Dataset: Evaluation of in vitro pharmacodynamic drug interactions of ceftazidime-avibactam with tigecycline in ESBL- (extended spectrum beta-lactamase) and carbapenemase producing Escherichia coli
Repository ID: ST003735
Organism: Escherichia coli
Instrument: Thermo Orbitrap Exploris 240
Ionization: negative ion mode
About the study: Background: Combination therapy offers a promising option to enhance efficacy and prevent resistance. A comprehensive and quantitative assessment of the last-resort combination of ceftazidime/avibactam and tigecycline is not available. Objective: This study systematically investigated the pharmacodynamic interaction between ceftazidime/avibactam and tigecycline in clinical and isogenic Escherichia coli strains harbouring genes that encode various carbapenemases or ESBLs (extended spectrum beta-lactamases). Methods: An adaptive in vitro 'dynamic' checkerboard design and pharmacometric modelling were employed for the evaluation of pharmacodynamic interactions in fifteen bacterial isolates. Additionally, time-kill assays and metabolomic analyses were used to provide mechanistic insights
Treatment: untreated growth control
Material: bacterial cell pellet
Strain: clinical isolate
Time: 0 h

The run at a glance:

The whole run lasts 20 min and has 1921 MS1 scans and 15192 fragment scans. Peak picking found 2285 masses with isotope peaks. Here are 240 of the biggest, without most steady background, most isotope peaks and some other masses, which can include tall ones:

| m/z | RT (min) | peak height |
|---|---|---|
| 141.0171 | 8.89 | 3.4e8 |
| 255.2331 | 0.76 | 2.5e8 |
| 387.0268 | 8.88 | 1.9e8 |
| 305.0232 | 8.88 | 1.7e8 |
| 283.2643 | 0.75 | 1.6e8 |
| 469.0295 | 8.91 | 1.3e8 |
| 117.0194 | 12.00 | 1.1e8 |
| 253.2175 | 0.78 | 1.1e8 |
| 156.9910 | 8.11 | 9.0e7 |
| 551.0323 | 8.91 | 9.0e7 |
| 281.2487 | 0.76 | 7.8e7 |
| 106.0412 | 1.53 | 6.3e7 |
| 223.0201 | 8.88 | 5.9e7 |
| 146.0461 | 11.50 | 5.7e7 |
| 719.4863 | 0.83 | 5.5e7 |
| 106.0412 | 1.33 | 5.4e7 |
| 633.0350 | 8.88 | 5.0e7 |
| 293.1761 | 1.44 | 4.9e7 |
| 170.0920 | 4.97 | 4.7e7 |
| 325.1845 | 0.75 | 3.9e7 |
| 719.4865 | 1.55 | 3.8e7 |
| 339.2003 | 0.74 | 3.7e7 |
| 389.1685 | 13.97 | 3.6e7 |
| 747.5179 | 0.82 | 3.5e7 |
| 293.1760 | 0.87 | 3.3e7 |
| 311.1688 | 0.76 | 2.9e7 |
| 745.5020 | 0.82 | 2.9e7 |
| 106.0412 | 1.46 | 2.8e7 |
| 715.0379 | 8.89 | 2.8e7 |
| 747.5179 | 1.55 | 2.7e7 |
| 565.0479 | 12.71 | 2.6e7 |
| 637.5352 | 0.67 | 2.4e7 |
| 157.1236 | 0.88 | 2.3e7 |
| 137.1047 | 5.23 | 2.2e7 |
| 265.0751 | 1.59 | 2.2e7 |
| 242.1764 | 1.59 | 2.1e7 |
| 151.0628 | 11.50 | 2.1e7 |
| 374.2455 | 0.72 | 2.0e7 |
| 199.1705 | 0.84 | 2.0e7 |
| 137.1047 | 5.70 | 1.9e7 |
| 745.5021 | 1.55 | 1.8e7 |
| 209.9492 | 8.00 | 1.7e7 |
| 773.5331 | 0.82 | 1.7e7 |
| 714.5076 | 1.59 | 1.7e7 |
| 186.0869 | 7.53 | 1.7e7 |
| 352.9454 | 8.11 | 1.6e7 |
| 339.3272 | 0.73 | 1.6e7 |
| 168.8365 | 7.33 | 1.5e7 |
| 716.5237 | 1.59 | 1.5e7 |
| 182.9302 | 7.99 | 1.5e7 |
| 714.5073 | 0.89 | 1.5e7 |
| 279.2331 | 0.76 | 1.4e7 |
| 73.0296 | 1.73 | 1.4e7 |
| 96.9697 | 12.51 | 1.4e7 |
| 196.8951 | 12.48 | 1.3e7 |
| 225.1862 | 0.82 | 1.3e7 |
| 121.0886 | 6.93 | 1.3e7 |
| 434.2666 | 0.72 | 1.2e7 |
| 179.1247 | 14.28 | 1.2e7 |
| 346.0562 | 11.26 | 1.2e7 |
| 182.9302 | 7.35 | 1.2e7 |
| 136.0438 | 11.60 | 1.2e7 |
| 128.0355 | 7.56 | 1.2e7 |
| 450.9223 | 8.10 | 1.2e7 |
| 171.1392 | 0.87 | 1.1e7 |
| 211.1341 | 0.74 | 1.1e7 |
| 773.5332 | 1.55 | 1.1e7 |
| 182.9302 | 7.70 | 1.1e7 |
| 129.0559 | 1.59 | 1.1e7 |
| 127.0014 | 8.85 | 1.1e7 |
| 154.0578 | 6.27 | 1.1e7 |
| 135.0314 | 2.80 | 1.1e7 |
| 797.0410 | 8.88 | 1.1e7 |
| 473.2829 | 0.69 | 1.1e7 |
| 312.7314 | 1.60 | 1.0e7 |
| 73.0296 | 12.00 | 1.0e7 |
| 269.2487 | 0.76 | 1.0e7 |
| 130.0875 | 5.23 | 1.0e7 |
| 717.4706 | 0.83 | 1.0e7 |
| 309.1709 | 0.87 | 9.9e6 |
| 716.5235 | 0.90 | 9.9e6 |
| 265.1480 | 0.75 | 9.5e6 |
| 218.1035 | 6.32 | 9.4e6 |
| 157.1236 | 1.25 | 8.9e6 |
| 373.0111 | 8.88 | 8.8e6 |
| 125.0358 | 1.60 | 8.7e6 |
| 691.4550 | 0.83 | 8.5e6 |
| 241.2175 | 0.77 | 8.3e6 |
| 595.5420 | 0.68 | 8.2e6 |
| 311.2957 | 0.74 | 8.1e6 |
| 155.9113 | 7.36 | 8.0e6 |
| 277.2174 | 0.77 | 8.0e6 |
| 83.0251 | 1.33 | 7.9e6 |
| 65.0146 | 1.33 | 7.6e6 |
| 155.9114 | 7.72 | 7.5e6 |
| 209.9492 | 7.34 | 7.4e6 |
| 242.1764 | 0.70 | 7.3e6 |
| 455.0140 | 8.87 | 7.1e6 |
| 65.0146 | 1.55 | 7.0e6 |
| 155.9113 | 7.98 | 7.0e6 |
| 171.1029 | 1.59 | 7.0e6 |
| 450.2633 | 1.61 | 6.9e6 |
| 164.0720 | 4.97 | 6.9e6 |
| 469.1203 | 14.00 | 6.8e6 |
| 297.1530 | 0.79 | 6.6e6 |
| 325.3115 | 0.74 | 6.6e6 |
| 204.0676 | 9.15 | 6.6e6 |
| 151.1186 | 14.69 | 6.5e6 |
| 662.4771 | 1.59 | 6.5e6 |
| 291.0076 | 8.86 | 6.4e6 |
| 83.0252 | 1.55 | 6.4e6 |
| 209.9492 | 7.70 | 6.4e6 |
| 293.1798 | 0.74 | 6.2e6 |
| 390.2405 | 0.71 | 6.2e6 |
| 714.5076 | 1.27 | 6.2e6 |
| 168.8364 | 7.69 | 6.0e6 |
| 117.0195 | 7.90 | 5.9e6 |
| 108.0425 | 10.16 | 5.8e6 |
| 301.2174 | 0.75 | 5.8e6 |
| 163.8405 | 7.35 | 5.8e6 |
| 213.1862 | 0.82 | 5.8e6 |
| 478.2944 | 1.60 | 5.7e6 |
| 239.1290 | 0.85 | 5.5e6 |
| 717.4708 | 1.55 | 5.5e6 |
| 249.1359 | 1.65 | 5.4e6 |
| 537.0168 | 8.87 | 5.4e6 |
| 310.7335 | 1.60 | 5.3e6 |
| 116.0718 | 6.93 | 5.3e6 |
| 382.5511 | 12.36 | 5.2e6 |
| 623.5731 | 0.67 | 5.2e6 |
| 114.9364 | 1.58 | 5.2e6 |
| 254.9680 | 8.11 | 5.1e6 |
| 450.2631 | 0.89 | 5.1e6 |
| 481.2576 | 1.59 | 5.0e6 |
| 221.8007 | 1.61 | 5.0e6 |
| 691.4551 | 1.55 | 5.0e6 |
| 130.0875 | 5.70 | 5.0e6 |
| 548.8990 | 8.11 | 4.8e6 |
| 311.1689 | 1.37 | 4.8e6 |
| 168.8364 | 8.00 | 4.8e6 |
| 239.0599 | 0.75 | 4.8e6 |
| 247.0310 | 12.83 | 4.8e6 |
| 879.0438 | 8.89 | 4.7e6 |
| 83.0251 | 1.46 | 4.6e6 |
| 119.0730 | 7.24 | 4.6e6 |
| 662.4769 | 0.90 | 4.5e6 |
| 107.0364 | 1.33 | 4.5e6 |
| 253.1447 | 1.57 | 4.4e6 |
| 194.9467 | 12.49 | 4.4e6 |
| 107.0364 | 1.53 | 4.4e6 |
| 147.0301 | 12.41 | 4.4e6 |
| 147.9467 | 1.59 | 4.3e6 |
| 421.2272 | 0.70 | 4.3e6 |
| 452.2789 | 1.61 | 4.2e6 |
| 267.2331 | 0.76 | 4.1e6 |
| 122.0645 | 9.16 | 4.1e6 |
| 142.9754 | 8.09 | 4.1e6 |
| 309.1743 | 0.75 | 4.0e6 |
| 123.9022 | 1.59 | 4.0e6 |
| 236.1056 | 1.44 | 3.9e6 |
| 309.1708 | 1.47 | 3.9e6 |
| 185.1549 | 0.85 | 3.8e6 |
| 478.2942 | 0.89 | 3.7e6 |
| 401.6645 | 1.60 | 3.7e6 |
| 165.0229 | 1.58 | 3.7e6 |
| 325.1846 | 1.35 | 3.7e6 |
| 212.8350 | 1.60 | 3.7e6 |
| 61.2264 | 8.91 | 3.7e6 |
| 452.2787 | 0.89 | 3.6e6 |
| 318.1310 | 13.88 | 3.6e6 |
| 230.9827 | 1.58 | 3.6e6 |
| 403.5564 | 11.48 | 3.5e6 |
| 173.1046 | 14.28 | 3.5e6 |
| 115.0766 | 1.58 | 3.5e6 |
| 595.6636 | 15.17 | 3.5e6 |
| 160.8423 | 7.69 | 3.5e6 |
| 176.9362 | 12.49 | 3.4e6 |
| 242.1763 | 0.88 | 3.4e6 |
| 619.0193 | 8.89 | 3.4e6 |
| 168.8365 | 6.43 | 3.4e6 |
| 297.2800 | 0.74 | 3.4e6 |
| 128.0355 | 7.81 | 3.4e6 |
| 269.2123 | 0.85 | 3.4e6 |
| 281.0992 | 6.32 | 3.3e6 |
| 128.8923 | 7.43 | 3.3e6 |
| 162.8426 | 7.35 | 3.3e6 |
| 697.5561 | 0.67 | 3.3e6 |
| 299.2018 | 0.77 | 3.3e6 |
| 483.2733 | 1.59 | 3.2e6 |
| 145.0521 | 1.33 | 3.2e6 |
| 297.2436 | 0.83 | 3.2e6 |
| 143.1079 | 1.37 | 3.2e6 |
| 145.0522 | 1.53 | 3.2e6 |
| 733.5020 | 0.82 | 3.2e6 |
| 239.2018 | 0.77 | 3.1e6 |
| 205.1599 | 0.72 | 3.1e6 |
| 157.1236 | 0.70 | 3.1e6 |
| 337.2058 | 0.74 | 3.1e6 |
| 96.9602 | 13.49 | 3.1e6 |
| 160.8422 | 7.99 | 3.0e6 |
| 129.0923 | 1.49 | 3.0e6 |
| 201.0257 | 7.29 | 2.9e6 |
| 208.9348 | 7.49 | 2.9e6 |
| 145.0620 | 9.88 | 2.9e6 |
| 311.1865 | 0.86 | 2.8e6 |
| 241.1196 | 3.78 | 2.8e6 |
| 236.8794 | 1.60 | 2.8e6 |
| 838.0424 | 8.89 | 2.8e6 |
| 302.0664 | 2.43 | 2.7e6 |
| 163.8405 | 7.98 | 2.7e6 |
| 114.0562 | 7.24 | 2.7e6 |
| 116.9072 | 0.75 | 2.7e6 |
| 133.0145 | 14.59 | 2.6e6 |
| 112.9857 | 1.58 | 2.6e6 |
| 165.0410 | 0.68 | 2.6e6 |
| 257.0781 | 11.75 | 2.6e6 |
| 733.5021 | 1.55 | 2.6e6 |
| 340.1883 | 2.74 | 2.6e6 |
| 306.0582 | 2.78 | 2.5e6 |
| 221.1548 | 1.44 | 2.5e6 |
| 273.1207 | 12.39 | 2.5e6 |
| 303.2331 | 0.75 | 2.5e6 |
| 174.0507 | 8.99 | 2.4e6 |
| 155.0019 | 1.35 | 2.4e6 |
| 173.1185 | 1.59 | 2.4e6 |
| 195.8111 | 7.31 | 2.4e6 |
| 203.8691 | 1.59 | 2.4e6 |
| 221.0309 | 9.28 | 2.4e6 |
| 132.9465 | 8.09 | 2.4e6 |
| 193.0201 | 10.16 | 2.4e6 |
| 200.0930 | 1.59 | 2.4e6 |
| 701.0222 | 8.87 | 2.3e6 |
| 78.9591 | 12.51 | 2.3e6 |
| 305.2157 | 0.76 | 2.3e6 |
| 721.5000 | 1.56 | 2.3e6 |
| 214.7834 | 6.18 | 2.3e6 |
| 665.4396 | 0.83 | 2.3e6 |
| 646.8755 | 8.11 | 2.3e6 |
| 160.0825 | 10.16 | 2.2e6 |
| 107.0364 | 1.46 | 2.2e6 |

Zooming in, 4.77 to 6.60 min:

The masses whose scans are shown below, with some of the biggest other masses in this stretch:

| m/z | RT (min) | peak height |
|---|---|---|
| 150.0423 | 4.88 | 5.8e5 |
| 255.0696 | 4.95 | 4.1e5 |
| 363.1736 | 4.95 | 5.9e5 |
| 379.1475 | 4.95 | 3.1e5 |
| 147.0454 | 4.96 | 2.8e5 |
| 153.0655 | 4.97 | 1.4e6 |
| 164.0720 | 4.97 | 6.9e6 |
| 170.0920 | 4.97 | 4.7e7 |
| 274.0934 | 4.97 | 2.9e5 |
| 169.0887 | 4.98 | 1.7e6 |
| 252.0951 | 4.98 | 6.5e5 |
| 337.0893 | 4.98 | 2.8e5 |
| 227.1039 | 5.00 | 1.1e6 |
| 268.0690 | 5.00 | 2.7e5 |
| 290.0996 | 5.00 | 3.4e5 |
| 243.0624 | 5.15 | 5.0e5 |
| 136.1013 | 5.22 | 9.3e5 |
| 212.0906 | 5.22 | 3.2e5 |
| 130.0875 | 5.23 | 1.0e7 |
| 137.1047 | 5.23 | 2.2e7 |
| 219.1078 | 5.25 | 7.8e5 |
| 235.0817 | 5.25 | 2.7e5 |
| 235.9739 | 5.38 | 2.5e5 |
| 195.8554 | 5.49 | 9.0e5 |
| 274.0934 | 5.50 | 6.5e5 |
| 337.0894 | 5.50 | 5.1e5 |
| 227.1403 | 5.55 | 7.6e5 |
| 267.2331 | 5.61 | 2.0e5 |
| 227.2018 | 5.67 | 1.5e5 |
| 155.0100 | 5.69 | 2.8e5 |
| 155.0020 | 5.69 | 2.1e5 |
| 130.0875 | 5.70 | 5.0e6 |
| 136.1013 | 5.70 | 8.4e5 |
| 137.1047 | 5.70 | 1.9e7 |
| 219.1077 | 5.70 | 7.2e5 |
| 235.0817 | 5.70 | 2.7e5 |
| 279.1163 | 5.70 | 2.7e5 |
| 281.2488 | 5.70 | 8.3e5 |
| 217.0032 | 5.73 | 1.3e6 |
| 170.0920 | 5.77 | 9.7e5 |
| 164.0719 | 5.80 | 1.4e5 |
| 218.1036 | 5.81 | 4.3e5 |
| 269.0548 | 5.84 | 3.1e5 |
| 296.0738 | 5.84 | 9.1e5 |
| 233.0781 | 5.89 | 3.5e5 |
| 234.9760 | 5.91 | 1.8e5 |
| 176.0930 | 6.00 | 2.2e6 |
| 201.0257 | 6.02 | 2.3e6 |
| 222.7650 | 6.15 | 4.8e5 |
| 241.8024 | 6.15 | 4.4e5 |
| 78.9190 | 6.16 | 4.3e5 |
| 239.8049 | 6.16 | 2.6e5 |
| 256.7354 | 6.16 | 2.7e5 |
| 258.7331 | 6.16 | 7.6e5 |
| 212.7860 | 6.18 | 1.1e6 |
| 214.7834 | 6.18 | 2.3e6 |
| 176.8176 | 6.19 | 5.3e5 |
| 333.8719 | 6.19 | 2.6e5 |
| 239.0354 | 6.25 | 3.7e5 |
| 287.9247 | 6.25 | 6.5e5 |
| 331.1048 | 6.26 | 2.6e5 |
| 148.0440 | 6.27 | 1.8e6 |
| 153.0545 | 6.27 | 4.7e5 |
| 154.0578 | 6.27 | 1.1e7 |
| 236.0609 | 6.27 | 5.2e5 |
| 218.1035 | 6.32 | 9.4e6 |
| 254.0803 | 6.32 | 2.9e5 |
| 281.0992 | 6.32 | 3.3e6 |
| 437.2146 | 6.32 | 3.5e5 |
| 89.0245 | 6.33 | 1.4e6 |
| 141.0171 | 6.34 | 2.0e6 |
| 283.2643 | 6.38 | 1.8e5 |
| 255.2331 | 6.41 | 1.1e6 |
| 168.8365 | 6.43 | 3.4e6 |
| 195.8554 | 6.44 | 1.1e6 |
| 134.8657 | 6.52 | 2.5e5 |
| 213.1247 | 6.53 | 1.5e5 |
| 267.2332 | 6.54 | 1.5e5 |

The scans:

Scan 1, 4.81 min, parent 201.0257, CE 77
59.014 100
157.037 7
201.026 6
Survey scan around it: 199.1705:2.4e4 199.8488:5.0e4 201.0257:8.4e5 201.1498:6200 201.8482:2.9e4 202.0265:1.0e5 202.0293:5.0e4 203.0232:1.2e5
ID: Tentative formulas, best first: C5H13O4S2-, score 0.18.

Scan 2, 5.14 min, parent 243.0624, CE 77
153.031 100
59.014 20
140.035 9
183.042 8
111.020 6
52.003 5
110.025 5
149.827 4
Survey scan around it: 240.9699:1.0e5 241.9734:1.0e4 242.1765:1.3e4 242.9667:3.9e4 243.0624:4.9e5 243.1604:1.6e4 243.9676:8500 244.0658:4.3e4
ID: Level 2: Pseudouridine | C9H12N2O6 | [M-H]- | O1C(CO)C(O)C(O)C1c1c[nH]c(=O)[nH]c1=O Stereochemistry is not determined.
Assigned peaks:
- m/z 110.025 C5H4NO2-
- m/z 111.020 C4H3N2O2- (piece *c1c[nH]c(=O)[nH]c1=O)
- m/z 140.035 C6H6NO3-
- m/z 153.031 C6H5N2O3- (C3H6O3 lost)
- m/z 183.042 C7H7N2O4- (C2H4O2 lost)

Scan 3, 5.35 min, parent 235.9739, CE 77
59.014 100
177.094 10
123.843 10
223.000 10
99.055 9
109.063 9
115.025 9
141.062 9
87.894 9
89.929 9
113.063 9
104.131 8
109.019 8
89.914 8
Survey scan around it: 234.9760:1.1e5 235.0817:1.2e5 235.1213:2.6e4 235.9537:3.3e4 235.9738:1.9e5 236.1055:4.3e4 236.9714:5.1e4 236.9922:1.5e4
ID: No confident match or formula.

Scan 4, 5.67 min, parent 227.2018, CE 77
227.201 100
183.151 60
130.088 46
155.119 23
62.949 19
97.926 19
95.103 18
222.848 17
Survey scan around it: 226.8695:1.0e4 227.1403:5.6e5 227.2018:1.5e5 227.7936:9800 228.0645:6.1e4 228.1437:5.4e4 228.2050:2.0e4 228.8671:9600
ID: Best ion formula, uncertain: C14H27O2-. The spectrum may be mixed.

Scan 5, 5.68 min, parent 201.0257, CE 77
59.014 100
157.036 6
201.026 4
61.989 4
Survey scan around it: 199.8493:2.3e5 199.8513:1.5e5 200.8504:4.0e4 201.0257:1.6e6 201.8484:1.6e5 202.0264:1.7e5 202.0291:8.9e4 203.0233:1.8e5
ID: Tentative formulas, best first: C5H13O4S2-, score 0.12.

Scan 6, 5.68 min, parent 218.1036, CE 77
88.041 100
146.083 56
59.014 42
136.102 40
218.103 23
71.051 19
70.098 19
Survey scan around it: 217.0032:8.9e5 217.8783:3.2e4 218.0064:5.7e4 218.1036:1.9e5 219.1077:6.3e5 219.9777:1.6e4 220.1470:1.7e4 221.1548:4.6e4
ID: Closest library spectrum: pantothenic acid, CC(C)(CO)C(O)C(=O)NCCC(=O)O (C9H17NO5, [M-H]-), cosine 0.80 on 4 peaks; too weak to name it.

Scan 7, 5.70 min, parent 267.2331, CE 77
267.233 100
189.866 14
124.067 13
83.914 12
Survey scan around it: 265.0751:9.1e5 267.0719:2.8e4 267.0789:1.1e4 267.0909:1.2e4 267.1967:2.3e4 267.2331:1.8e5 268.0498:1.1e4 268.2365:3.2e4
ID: Best ion formula, uncertain: C17H31O2-.

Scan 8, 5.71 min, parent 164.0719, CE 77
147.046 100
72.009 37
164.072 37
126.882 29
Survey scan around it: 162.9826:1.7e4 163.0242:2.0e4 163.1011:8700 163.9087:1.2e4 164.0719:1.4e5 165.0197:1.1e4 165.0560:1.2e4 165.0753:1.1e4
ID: Tentatively Phenylalanine, NC(Cc1ccccc1)C(=O)O (C9H11NO2, [M-H]-). Likely class: Carboxylic acids and derivatives.
Assigned peaks:
- m/z 72.009 C2H2NO2- (C7H8 lost)
- m/z 147.046 C9H7O2- (NH3 lost)
- m/z 164.072 C9H10NO2- precursor
Ranked candidates for C9H11NO2 [M-H]-:
- Phenylalanine, NC(Cc1ccccc1)C(=O)O (56%)
- other (44%)

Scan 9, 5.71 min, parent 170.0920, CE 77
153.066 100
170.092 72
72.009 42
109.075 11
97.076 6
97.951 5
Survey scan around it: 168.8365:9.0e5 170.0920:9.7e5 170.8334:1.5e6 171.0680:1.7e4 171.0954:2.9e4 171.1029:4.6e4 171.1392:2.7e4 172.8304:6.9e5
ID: Neutral losses: NH3 to 153.066.

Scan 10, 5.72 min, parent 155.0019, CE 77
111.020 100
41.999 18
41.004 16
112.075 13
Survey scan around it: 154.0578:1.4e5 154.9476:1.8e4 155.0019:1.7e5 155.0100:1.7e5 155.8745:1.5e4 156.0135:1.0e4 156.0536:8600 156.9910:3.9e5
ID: Best ion formula, uncertain: C3H7O5S-. Another ion of the same compound would help confirm this. Much of the strong signal is not assigned to this ion. The spectrum may be mixed.

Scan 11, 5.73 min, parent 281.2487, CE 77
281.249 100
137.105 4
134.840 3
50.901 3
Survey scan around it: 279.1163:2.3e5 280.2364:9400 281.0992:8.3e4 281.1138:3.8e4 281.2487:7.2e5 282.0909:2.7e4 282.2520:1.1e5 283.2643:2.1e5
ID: The ion is C18H33O2-.

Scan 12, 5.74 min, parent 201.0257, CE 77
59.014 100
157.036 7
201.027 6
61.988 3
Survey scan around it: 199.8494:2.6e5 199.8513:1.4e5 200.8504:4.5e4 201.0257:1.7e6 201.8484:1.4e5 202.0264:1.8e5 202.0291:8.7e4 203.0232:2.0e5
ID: Tentative formulas, best first: C5H13O4S2-, score 0.22.

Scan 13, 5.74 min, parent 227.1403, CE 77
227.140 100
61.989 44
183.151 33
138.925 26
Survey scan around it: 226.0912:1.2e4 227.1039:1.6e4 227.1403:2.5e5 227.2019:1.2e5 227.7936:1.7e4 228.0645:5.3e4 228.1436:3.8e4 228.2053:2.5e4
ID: Best ion formula, uncertain: C11H19N2O3-.
Assigned peaks:
- m/z 183.151 C10H19N2O- (CO2 lost)
- m/z 227.140 C11H19N2O3- precursor

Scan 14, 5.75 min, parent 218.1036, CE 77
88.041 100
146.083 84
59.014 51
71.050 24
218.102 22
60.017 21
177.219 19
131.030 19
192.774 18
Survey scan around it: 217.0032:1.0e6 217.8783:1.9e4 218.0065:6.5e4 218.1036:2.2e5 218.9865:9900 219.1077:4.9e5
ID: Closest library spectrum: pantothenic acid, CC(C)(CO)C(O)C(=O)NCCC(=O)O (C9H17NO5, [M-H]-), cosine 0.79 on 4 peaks; too weak to name it.

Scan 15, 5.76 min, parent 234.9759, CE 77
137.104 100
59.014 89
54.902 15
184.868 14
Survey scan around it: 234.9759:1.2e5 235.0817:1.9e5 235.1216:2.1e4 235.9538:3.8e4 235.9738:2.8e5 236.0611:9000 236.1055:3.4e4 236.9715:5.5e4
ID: Likely inorganic or metal-containing ion. This scan alone may not settle the call. The spectrum may be mixed.

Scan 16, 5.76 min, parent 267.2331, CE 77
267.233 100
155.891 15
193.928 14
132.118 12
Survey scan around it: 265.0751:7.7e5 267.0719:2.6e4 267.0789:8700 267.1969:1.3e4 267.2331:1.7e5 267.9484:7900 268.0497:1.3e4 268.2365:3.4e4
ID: Best ion formula, uncertain: C17H31O2-.

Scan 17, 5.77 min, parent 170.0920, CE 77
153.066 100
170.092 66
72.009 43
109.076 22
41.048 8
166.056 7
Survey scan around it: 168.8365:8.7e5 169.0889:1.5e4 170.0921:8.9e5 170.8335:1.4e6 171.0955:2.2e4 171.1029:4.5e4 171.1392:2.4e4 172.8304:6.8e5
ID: Neutral losses: NH3 to 153.066.

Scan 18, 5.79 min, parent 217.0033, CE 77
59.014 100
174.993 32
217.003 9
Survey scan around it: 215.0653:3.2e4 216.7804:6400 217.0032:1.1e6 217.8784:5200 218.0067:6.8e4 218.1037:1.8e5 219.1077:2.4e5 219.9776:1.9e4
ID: Best ion formula, uncertain: C4H9O8S-. Another ion of the same compound would help confirm this.
Assigned peaks:
- m/z 59.014 C2H3O2-
- m/z 174.993 C2H7O7S- (C2H2O lost)
- m/z 217.003 C4H9O8S- precursor

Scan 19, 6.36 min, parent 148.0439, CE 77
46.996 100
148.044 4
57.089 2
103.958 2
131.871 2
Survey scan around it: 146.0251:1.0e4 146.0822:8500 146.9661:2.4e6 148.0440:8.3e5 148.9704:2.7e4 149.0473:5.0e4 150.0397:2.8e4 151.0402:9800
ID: Tentatively Methionine, CSCCC(N)C(=O)O (C5H11NO2S, [M-H]-).
Assigned peaks:
- m/z 46.996 CH3S-
- m/z 148.044 C5H10NO2S- precursor
Ranked candidates for C5H11NO2S [M-H]-:
- Methionine, CSCCC(N)C(=O)O (52%)
- other (48%)

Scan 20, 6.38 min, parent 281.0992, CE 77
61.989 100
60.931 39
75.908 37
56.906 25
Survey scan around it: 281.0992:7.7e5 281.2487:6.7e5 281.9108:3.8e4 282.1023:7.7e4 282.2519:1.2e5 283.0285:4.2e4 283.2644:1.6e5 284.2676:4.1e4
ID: Best ion formula, uncertain: C9H17N2O8-.

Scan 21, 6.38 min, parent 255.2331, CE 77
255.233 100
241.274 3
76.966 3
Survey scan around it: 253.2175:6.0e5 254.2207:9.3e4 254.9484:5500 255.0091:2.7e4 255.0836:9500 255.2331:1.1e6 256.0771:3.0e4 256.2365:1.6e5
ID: The ion is C16H31O2-. This scan alone may not settle the call.

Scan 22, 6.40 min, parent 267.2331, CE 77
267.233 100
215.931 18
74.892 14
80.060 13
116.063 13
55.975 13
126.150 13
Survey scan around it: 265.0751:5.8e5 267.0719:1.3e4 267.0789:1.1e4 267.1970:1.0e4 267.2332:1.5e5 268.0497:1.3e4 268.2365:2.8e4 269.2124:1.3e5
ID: Best ion formula, uncertain: C17H31O2-.

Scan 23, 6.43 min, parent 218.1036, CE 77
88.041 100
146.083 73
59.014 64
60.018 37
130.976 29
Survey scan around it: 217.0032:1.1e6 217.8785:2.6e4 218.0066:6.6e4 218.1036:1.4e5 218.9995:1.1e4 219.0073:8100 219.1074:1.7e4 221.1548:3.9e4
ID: Tentatively pantothenic acid, CC(C)(CO)C(O)C(=O)NCCC(=O)O (C9H17NO5, [M-H]-).
Assigned peaks:
- m/z 59.014 C2H3O2-
- m/z 88.041 C3H6NO2-
- m/z 146.083 C6H12NO3- (C3H4O2 lost)
Ranked candidates for C9H17NO5 [M-H]-:
- pantothenic acid, CC(C)(CO)C(O)C(=O)NCCC(=O)O (56%)
- 3-[2-carboxyethyl(3-hydroxypropyl)amino]propanoic acid, O=C(O)CCN(CCCO)CCC(=O)O (3%)
- other (41%)

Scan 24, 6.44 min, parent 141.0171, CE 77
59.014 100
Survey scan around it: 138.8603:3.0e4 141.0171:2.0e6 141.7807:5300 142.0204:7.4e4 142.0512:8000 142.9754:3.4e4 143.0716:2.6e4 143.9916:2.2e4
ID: Best ion formula, uncertain: C4H6NaO4-. Another ion of the same compound would help confirm this.
Assigned peaks:
- m/z 59.014 C2H3O2- (C2H3NaO2 lost)

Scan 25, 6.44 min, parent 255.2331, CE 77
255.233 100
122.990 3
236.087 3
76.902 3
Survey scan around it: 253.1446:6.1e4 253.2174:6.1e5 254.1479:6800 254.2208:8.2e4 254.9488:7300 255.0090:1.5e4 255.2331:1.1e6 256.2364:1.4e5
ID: The ion is C16H31O2-.

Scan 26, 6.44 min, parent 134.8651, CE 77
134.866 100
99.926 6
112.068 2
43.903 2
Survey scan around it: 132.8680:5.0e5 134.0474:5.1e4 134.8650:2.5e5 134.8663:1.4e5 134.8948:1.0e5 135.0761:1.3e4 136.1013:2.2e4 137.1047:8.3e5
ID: Likely inorganic or metal-containing ion. This scan alone may not settle the call. The spectrum may be mixed.

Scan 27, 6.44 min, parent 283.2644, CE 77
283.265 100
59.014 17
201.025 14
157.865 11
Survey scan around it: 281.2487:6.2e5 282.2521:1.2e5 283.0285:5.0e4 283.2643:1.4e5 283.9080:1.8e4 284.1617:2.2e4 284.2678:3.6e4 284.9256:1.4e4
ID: Likely formula C18H36O2 ([M-H]-, ion C18H35O2-).

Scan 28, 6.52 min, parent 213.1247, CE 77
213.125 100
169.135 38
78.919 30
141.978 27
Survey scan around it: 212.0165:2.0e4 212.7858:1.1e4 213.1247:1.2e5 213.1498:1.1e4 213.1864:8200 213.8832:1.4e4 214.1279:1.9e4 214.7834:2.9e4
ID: Likely formula C10H18N2O3 ([M-H]-, ion C10H17N2O3-).

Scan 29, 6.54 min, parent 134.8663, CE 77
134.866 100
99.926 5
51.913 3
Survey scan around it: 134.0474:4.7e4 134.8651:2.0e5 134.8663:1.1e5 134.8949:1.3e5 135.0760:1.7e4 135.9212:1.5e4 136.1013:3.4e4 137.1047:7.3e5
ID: Likely inorganic or metal-containing ion. This scan alone may not settle the call. The spectrum may be mixed.

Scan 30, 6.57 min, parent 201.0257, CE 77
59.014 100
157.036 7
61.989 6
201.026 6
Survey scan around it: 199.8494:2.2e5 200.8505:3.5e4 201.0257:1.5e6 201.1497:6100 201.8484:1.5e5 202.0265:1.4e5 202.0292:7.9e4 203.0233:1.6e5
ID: Tentative formulas, best first: C5H13O4S2-, score 0.12.

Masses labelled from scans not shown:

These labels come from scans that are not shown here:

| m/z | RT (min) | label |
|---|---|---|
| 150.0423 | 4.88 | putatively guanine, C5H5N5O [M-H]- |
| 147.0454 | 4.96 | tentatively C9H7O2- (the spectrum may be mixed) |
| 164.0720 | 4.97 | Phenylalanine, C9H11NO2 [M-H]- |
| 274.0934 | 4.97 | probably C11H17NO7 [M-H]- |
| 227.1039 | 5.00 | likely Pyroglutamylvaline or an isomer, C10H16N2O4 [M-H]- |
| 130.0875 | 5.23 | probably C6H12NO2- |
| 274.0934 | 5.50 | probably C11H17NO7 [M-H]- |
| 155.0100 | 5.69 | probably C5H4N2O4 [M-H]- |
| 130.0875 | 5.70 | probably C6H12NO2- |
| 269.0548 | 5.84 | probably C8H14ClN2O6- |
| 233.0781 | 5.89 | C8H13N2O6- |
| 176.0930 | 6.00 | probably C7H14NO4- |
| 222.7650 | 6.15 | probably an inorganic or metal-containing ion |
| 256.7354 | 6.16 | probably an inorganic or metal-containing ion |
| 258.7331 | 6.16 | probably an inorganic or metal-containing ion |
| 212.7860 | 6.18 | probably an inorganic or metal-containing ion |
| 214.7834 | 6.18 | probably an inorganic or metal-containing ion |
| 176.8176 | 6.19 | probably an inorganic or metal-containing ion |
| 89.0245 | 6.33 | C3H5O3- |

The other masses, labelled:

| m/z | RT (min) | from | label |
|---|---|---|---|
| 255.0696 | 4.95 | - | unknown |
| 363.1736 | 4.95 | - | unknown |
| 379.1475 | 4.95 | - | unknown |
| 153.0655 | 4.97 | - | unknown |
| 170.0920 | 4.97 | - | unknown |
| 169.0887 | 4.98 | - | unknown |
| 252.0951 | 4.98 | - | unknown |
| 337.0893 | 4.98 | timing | probably [M+NO3]- of the molecule that gives 274.0934 (C11H17NO7) |
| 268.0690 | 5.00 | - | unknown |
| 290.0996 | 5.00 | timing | probably [M+NO3]- of the molecule that gives 227.1039 (likely Pyroglutamylvaline or an isomer) |
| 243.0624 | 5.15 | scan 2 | putatively Pseudouridine, C9H12N2O6 [M-H]- |
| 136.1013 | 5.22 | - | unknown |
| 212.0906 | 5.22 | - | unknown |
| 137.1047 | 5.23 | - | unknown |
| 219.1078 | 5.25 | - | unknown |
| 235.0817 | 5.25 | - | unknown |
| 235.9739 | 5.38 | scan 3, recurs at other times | unknown (perhaps background, or a peak's tail) |
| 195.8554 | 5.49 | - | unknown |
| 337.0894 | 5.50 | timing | probably [M+NO3]- of the molecule that gives 274.0934 (C11H17NO7) |
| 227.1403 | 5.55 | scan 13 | tentatively C11H19N2O3- |
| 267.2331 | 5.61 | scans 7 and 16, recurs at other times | tentatively C17H31O2- (perhaps background, or a peak's tail) |
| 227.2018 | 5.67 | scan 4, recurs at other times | tentatively C14H27O2- (the spectrum may be mixed) (perhaps background, or a peak's tail) |
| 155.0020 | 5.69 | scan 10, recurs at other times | tentatively C3H7O5S- (the spectrum may be mixed) (perhaps background, or a peak's tail) |
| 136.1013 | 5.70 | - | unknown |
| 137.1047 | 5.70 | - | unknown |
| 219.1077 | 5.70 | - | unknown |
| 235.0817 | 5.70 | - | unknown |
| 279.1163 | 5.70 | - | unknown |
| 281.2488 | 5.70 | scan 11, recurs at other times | probably C18H33O2- (perhaps background, or a peak's tail) |
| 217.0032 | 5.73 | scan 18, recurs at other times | tentatively C4H9O8S- (perhaps background, or a peak's tail) |
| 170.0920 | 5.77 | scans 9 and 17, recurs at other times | unknown (perhaps background, or a peak's tail) |
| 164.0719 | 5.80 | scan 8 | tentatively Phenylalanine, C9H11NO2 [M-H]- |
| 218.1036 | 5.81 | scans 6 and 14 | unknown |
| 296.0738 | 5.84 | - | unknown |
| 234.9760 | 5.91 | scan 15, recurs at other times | probably an inorganic or metal-containing ion (perhaps background, or a peak's tail) |
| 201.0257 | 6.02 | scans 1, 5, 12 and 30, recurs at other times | unknown (perhaps background, or a peak's tail) |
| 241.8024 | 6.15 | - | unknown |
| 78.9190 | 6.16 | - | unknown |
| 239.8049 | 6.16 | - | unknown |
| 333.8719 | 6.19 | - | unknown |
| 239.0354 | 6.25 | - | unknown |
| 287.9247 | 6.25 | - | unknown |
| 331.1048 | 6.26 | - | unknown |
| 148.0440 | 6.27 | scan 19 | tentatively Methionine, C5H11NO2S [M-H]- |
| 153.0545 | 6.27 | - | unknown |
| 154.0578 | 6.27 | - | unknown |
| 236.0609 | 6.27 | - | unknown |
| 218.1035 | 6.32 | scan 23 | tentatively pantothenic acid, C9H17NO5 [M-H]- |
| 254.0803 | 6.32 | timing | probably [M+Cl]- of the molecule that gives 218.1035 (tentatively pantothenic acid) |
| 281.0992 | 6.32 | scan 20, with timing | probably [M+NO3]- of the molecule that gives 218.1035 (tentatively pantothenic acid) |
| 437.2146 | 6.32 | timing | probably [2M-H]- of the molecule that gives 218.1035 (tentatively pantothenic acid) |
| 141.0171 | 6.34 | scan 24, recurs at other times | tentatively C4H6NaO4- (perhaps background, or a peak's tail) |
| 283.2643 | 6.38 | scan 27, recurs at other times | probably C18H36O2 [M-H]- (perhaps background, or a peak's tail) |
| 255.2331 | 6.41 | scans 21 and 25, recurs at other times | probably C16H31O2- (perhaps background, or a peak's tail) |
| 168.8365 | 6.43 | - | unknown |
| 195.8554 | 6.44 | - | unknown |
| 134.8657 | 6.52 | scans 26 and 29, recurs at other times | probably an inorganic or metal-containing ion (perhaps background, or a peak's tail) |
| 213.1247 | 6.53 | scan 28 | probably C10H18N2O3 [M-H]- |
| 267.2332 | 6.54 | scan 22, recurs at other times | tentatively C17H31O2- (perhaps background, or a peak's tail) |

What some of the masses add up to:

- At 4.97 min, 2 masses probably come from one molecule, C11H17NO7: 274.0934 [M-H]- and 337.0893 [M+NO3]-.
- At 5.00 min, 2 masses probably come from one molecule, likely Pyroglutamylvaline or an isomer (C10H16N2O4): 227.1039 [M-H]- and 290.0996 [M+NO3]-.
- At 5.50 min, 2 masses probably come from one molecule, C11H17NO7: 274.0934 [M-H]- and 337.0894 [M+NO3]-.
- At 6.32 min, 4 masses probably come from one molecule, tentatively pantothenic acid (C9H17NO5): 218.1035 [M-H]-, 254.0803 [M+Cl]-, 281.0992 [M+NO3]- and 437.2146 [2M-H]-.